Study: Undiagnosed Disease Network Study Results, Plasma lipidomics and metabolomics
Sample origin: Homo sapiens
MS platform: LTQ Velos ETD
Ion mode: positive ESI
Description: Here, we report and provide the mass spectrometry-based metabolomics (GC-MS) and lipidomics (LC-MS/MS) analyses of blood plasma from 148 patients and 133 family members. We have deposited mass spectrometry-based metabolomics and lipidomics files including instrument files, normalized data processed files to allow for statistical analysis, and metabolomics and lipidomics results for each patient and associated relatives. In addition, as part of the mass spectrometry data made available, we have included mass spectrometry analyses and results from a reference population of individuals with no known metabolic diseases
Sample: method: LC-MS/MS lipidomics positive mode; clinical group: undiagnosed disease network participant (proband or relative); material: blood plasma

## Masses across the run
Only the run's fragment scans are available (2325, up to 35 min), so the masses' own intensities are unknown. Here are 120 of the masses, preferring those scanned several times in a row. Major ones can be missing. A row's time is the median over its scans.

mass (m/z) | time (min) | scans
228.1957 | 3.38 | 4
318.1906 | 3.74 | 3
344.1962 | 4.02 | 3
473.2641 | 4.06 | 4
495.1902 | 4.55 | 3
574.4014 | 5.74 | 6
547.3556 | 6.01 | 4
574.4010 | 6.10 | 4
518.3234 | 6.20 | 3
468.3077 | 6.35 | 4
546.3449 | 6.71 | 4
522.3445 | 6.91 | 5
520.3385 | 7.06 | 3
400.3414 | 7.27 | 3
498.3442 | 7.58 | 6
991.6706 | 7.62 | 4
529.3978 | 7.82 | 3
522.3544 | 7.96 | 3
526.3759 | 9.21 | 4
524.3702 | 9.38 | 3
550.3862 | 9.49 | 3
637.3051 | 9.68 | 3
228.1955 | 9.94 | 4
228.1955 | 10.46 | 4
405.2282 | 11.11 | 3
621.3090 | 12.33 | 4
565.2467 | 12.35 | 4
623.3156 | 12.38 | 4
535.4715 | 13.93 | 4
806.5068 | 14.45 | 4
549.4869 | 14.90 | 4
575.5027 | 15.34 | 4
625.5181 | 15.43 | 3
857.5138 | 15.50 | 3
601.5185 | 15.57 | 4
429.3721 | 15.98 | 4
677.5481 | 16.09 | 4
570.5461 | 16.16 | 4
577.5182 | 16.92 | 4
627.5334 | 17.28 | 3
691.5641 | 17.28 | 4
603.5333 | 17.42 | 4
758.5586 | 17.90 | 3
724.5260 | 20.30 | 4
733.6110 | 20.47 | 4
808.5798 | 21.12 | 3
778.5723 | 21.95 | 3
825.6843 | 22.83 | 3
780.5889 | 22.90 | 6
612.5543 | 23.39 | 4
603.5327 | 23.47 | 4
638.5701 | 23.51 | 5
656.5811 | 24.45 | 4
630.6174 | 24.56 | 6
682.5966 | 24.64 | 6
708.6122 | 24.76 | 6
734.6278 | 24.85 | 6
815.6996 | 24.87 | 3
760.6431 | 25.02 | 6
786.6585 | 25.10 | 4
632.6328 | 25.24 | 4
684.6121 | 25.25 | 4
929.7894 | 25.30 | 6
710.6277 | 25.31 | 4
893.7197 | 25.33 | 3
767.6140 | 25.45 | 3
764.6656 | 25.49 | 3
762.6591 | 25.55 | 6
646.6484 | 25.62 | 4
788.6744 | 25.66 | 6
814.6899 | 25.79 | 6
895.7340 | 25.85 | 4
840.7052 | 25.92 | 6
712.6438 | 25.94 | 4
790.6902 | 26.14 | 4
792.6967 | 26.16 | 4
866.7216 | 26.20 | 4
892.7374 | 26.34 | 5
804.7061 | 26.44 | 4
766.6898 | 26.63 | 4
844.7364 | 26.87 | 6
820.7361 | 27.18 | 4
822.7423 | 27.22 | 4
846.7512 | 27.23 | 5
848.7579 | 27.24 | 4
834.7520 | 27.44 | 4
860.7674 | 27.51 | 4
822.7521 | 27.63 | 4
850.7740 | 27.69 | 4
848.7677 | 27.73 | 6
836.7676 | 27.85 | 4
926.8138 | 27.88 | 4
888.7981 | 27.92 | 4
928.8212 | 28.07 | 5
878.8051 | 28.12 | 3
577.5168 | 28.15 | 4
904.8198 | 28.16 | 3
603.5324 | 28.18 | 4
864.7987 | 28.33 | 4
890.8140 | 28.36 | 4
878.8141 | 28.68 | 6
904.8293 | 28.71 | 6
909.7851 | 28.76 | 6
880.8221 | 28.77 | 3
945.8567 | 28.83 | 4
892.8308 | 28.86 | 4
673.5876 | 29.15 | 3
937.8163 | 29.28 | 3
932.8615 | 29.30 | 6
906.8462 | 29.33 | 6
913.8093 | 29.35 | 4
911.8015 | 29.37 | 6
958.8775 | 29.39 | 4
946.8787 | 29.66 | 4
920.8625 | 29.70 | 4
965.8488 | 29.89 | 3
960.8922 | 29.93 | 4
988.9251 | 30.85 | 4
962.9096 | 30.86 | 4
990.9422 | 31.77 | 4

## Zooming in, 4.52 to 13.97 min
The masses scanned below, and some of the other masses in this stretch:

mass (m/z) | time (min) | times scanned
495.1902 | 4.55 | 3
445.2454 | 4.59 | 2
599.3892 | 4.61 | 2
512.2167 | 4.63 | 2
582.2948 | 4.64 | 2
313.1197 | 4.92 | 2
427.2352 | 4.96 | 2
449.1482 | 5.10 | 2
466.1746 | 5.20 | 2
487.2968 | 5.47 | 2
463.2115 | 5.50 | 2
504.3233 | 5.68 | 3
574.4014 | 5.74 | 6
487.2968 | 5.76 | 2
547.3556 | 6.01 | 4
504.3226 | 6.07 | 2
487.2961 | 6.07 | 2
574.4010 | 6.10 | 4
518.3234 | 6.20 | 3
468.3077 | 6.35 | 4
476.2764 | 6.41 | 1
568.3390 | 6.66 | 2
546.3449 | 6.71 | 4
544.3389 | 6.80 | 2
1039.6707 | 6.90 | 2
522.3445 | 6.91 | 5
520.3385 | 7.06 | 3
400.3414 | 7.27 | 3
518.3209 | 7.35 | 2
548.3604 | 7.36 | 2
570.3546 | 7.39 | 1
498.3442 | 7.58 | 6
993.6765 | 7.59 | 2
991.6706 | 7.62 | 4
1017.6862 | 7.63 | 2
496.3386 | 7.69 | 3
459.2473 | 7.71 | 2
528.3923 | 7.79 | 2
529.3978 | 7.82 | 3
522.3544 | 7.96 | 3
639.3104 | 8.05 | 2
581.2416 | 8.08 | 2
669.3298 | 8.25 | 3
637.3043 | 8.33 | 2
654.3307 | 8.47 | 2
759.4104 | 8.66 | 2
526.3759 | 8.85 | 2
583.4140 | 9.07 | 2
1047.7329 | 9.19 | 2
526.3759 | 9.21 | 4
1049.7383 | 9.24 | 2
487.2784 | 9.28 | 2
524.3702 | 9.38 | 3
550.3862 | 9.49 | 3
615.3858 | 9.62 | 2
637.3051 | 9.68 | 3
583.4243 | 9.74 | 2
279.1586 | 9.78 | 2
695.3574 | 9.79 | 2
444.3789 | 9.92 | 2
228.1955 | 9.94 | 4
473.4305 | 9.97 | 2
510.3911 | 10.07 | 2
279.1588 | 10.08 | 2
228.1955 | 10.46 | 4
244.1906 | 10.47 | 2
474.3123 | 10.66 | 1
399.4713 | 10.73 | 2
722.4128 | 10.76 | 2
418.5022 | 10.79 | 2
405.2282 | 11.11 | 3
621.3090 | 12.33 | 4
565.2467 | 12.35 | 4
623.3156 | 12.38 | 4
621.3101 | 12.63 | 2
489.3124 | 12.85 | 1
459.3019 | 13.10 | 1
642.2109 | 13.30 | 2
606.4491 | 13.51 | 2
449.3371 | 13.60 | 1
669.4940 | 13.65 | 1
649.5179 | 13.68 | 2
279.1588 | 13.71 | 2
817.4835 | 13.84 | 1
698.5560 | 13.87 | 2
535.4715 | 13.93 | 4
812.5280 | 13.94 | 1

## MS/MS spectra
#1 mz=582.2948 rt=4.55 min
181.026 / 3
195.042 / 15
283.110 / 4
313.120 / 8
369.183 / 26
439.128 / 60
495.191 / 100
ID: Candidate ion formulas, none certain: C35H40N3O5+, score 0.14.

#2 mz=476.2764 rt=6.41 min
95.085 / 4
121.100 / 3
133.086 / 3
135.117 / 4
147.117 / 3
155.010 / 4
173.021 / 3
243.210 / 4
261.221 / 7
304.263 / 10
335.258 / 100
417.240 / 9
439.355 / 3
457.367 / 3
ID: lysophosphatidylethanolamine; LPE 18:3; C23H42NO7P; [M+H]+.
Assigned peaks:
- 261.221 C18H29O+
- 304.263 C20H34NO+
- 335.258 C21H35O3+
- 417.240 C21H38O6P+ (loss of C2H5NO)

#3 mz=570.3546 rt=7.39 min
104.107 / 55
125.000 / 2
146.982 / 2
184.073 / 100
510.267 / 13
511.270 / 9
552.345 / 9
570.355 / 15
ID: Lipid LPC 22:5 (C30H52NO7P, [M+H]+); chains and positions are not fixed.
Assigned peaks:
- 104.107 C5H14NO+
- 184.073 C5H15NO4P+
- 552.345 C30H51NO6P+ (loss of H2O)
- 570.355 precursor

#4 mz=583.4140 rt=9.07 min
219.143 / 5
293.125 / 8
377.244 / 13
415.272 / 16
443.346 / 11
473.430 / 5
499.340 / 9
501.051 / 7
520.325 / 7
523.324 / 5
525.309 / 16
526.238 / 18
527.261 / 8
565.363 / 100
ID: Best ion formula, uncertain: C40H55O3+. This scan alone may not settle the call. Much of the strong signal is not assigned to this ion.

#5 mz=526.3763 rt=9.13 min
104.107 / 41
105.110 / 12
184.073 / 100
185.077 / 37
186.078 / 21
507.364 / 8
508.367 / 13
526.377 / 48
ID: Best ion formula, uncertain: C26H55NO7P+. Likely class: Glycerophospholipids. What was isolated is the M+2 isotope of that ion.

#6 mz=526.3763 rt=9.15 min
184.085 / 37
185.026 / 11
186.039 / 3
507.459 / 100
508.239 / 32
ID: The ion is C26H55NO7P+. What was isolated is the M+2 isotope of that ion.

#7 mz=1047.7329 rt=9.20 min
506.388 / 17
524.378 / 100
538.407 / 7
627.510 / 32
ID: The ion is C52H109N2O14P2+. This scan alone may not settle the call. Much of the strong signal is not assigned to this ion.

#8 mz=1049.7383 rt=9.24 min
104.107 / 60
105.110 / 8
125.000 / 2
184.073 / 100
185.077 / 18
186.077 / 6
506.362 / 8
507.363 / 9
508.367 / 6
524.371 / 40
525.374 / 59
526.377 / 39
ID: The ion is C52H109N2O14P2+. What was isolated is the M+2 isotope of that ion.

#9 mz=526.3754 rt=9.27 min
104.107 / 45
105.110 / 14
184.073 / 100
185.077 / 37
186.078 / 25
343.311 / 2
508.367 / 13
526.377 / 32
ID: Best ion formula, uncertain: C26H55NO7P+. What was isolated is the M+2 isotope of that ion.

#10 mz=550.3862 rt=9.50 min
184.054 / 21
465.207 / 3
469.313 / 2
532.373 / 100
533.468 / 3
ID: Best ion formula, uncertain: C28H57NO7P+. This scan alone may not settle the call.

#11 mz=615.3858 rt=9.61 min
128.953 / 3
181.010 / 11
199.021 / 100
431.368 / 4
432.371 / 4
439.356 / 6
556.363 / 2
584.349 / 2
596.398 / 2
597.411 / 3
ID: Best ion formula, uncertain: C34H56NaO8+.
Assigned peaks:
- 181.010 C6H6NaO5+
- 199.021 C6H8NaO6+
- 431.368 C32H47+

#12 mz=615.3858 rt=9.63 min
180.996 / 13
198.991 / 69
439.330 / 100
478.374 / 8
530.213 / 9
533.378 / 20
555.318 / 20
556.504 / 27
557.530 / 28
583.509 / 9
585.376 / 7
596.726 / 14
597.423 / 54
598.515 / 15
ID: Best ion formula, uncertain: C34H56NaO8+. This ion alone may not settle the call.

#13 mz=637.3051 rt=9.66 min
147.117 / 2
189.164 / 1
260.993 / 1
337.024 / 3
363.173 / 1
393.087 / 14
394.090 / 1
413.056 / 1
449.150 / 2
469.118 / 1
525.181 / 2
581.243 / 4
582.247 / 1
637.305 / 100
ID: Best ion formula, uncertain: C33H51O8P2+.
Assigned peaks:
- 147.117 C11H15+
- 260.993 C5H11O8P2+
- 337.024 C11H15O8P2+
- 363.173 C20H28O4P+
- 393.087 C15H23O8P2+
- 413.056 C17H19O8P2+
- 449.150 C19H31O8P2+
- 469.118 C21H27O8P2+
- 525.181 C25H35O8P2+
- 581.243 C29H43O8P2+ (loss of C4H8)
- 637.305 precursor
Chance of each structure for C33H50O8P2 [M+H]+:
- CC(C)(C)c1ccc(OP2(=O)OCC3(CO2)COP(=O)(Oc2ccc(C(C)(C)C)cc2C(C)(C)C)OC3)c(C(C)(C)C)c1 47%
- not listed 53%

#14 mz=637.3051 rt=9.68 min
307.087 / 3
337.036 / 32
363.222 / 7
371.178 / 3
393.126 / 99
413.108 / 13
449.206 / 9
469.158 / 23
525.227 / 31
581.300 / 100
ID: Best ion formula, uncertain: C33H51O8P2+. This scan alone may not settle the call.

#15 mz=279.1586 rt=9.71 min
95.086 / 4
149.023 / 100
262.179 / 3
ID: Likely formula C16H22O4 ([M+H]+, ion C16H23O4+).
Assigned peaks:
- 95.086 C7H11+
- 149.023 C8H5O3+

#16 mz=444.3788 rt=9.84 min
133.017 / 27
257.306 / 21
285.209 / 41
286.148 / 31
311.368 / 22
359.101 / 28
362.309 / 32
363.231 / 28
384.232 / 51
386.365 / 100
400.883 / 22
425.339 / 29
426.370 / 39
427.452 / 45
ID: Likely siloxane background ion. This scan alone may not settle the call.

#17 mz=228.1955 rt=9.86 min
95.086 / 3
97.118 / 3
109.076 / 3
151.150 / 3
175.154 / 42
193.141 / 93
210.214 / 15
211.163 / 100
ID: Best ion formula, uncertain: C13H26NO2+. This scan alone may not settle the call. Much of the strong signal is not assigned to this ion.

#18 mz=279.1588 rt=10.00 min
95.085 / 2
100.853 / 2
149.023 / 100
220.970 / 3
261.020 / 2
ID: Likely formula C16H22O4 ([M+H]+, ion C16H23O4+).
Assigned peaks:
- 149.023 C8H5O3+

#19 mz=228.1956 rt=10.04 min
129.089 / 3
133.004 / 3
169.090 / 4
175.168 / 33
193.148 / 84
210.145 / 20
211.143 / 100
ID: Best ion formula, uncertain: C13H26NO2+. This scan alone may not settle the call. Much of the strong signal is not assigned to this ion.

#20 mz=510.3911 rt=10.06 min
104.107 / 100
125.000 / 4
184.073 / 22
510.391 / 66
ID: Likely the lipid LPC O-18:0 (C26H56NO6P, [M+H]+).
Assigned peaks:
- 104.107 C5H14NO+
- 184.073 C5H15NO4P+
- 510.391 precursor

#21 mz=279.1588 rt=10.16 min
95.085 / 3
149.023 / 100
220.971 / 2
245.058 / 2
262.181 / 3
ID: Likely formula C16H22O4 ([M+H]+, ion C16H23O4+).
Assigned peaks:
- 149.023 C8H5O3+

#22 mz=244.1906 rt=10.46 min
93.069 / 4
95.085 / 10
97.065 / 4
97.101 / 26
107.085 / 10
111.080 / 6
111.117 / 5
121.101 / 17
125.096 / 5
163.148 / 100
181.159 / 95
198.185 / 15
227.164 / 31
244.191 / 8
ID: The ion is C13H26NO3+.
Assigned peaks:
- 93.069 C7H9+
- 95.085 C7H11+
- 97.101 C7H13+
- 107.085 C8H11+
- 111.080 C7H11O+
- 111.117 C8H15+
- 121.101 C9H13+
- 125.096 C8H13O+
- 163.148 C12H19+
- 181.159 C12H21O+ (loss of CH5NO2)
- 198.185 C12H24NO+ (loss of CH2O2)
- 227.164 C13H23O3+ (loss of NH3)
- 244.191 precursor

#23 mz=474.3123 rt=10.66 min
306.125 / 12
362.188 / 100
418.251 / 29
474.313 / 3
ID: Best ion formula, uncertain: C28H45NO3P+. Likely class: Benzene and substituted derivatives.
Assigned peaks:
- 306.125 C16H21NO3P+
- 362.188 C20H29NO3P+
- 418.251 C24H37NO3P+ (loss of C4H8)
- 474.313 precursor
Chance of each structure for C28H44NO3P [M+H]+:
- CC(C)(C)c1ccc(OP(N)(=O)Oc2ccc(C(C)(C)C)cc2C(C)(C)C)c(C(C)(C)C)c1 (in silico) 18%
- not listed 82%

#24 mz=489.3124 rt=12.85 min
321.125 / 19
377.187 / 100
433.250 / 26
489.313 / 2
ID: Likely formula C29H45O4P ([M+H]+, ion C29H46O4P+).
Assigned peaks:
- 321.125 C17H22O4P+
- 377.187 C21H30O4P+
- 433.250 C25H38O4P+ (loss of C4H8)
- 489.313 precursor
Chance of each structure for C29H45O4P [M+H]+:
- bis(2,4-ditert-butylphenyl) methyl phosphate, COP(=O)(Oc1ccc(C(C)(C)C)cc1C(C)(C)C)Oc1ccc(C(C)(C)C)cc1C(C)(C)C 37%
- not listed 63%

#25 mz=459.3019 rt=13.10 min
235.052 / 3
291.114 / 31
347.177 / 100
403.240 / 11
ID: Best ion formula, uncertain: C28H44O3P+.
Assigned peaks:
- 291.114 C16H20O3P+
- 347.177 C20H28O3P+
- 403.240 C24H36O3P+ (loss of C4H8)
Chance of each structure for C28H43O3P [M+H]+:
- bis(2,4-ditert-butylphenyl) hydrogen phosphite, CC(C)(C)c1ccc(OP(O)Oc2ccc(C(C)(C)C)cc2C(C)(C)C)c(C(C)(C)C)c1 45%
- not listed 55%

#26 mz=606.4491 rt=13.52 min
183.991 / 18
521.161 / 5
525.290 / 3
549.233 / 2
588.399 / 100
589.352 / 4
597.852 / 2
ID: The ion is C32H65NO7P+. This scan alone may not settle the call. Much of the strong signal is not assigned to this ion.

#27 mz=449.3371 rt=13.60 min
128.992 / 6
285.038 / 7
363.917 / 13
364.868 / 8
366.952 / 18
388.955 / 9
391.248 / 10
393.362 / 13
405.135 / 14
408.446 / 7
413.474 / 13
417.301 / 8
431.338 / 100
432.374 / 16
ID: Best ion formula, uncertain: C26H45N2O4+. This scan alone may not settle the call. Much of the strong signal is not assigned to this ion.

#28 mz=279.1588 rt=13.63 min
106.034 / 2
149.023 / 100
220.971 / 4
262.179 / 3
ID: Likely formula C16H22O4 ([M+H]+, ion C16H23O4+).
Assigned peaks:
- 149.023 C8H5O3+

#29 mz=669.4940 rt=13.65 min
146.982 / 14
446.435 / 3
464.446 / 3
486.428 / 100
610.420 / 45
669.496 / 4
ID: Tentatively the lipid SM 30:1;O2 (C35H71N2O6P, [M+Na]+).
Assigned peaks:
- 146.982 C2H5NaO4P+
- 610.420 C32H62NNaO6P+ (loss of C3H9N)
- 669.496 precursor

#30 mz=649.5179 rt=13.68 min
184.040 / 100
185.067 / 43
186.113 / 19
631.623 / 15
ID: Best ion formula, uncertain: C35H72N2O6P+. What was isolated is the M+2 isotope of that ion.

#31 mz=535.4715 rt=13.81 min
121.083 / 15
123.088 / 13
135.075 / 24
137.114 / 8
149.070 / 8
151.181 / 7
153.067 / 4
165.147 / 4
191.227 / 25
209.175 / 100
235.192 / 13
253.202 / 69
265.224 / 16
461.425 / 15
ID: Best ion formula, uncertain: C34H63O4+. This scan alone may not settle the call. Much of the strong signal is not assigned to this ion.

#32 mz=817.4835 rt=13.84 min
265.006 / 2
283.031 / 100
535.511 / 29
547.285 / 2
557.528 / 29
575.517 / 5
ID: Best ion formula, uncertain: C40H75NaO13P+. This scan alone may not settle the call.

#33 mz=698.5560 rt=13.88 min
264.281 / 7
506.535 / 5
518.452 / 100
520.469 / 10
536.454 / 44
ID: Likely formula C40H75NO8 ([M+H]+, ion C40H76NO8+). Likely class: Sphingolipids. This scan alone may not settle the call.
Assigned peaks:
- 536.454 C29H62NO7+

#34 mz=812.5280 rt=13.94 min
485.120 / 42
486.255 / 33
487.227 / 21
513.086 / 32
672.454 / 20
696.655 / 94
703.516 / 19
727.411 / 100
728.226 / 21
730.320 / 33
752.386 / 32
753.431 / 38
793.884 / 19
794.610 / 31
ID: Best ion formula, uncertain: C40H79NO13P+. This ion alone may not settle the call. Much of the strong signal is not assigned to this ion.

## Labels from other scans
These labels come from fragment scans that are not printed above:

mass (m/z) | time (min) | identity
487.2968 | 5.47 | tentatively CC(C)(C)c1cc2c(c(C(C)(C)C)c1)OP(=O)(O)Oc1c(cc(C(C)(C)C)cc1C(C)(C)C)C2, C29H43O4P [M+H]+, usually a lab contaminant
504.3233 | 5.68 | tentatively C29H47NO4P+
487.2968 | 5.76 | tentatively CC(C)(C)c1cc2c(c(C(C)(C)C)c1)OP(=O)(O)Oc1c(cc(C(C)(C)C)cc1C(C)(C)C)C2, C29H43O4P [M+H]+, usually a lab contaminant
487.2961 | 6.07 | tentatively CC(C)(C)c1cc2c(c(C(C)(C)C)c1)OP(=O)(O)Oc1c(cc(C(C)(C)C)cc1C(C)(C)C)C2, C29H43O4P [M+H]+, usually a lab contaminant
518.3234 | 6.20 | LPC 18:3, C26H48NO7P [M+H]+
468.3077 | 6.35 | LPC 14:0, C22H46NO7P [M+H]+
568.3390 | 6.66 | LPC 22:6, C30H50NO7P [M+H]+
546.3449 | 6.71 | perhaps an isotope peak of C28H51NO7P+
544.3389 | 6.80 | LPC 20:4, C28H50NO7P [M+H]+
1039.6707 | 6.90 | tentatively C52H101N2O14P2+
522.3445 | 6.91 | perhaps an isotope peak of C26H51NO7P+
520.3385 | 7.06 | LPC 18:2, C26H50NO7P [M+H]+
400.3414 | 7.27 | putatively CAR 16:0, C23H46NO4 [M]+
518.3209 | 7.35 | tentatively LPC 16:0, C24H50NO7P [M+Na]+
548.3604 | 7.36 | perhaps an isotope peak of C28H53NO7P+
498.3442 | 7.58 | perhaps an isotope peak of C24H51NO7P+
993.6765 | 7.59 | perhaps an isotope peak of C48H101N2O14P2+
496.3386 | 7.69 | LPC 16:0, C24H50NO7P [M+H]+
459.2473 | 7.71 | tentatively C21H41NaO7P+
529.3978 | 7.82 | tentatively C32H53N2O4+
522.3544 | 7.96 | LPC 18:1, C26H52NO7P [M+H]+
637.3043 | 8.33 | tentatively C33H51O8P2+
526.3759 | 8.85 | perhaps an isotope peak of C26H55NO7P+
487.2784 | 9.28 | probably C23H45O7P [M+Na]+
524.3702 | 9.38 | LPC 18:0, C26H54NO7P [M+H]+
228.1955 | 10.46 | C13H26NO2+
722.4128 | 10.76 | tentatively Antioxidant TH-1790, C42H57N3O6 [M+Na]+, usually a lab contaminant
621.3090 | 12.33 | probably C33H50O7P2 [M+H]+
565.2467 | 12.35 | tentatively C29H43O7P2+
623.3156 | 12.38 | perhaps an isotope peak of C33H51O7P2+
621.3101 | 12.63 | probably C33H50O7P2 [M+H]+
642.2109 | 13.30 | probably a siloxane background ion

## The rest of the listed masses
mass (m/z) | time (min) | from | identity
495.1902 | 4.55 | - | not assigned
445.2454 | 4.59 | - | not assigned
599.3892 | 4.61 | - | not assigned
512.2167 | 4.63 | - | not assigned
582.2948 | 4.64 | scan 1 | not assigned
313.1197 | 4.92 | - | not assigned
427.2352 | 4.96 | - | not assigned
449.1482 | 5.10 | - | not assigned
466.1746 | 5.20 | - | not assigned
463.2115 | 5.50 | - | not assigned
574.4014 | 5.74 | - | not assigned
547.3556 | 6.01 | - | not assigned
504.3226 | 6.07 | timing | probably [M+NH4]+ of the molecule that gives 487.2961 (C29H43O4P), usually a lab contaminant
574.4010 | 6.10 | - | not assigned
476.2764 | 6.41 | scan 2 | LPE 18:3, C23H42NO7P [M+H]+
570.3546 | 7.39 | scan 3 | LPC 22:5, C30H52NO7P [M+H]+
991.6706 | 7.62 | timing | probably [2M+H]+ of the molecule that gives 496.3386 (LPC 16:0)
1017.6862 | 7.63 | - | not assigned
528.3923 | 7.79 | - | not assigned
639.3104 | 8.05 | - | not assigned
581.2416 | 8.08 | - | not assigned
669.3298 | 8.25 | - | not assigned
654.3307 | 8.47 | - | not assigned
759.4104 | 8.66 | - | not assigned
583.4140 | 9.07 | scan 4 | tentatively C40H55O3+ (the spectrum may be mixed)
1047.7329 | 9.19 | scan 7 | probably C52H109N2O14P2+ (the spectrum may be mixed)
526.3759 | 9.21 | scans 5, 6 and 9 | perhaps an isotope peak of C26H55NO7P+
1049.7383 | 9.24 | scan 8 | perhaps an isotope peak of C52H109N2O14P2+
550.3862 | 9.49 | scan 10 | tentatively C28H57NO7P+
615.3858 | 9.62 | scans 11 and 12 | tentatively C34H56NaO8+
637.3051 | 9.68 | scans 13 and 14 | tentatively C33H51O8P2+
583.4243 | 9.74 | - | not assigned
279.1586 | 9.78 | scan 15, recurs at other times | probably C16H22O4 [M+H]+ (perhaps background, or a peak's tail)
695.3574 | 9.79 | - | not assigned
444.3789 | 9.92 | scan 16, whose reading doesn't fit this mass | not assigned
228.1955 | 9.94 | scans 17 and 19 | tentatively C13H26NO2+ (the spectrum may be mixed)
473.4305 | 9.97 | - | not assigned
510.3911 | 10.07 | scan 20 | likely LPC O-18:0, C26H56NO6P [M+H]+
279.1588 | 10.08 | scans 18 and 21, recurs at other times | probably C16H22O4 [M+H]+ (perhaps background, or a peak's tail)
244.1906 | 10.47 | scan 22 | C13H26NO3+
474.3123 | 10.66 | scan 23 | tentatively C28H45NO3P+
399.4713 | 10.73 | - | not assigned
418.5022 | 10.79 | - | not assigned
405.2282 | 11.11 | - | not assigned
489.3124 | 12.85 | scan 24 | probably C29H45O4P [M+H]+
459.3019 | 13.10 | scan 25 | tentatively C28H44O3P+
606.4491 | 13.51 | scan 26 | probably C32H65NO7P+ (the spectrum may be mixed)
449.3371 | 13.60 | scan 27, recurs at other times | tentatively C26H45N2O4+ (the spectrum may be mixed) (perhaps background, or a peak's tail)
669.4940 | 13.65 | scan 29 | tentatively SM 30:1;O2, C35H71N2O6P [M+Na]+
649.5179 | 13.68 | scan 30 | perhaps an isotope peak of C35H72N2O6P+
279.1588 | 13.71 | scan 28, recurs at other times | probably C16H22O4 [M+H]+ (perhaps background, or a peak's tail)
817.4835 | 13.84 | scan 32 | tentatively C40H75NaO13P+
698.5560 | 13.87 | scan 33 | probably C40H75NO8 [M+H]+
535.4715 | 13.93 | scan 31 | tentatively C34H63O4+ (the spectrum may be mixed)
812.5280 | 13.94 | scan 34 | tentatively C40H79NO13P+ (the spectrum may be mixed)

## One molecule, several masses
- At 6.07 min, 2 masses probably come from one molecule, tentatively CC(C)(C)c1cc2c(c(C(C)(C)C)c1)OP(=O)(O)Oc1c(cc(C(C)(C)C)cc1C(C)(C)C)C2 (C29H43O4P), usually a lab contaminant: 487.2961 [M+H]+ and 504.3226 [M+NH4]+.
- At 7.69 min, 2 masses probably come from one molecule, LPC 16:0 (C24H50NO7P): 496.3386 [M+H]+ and 991.6706 [2M+H]+.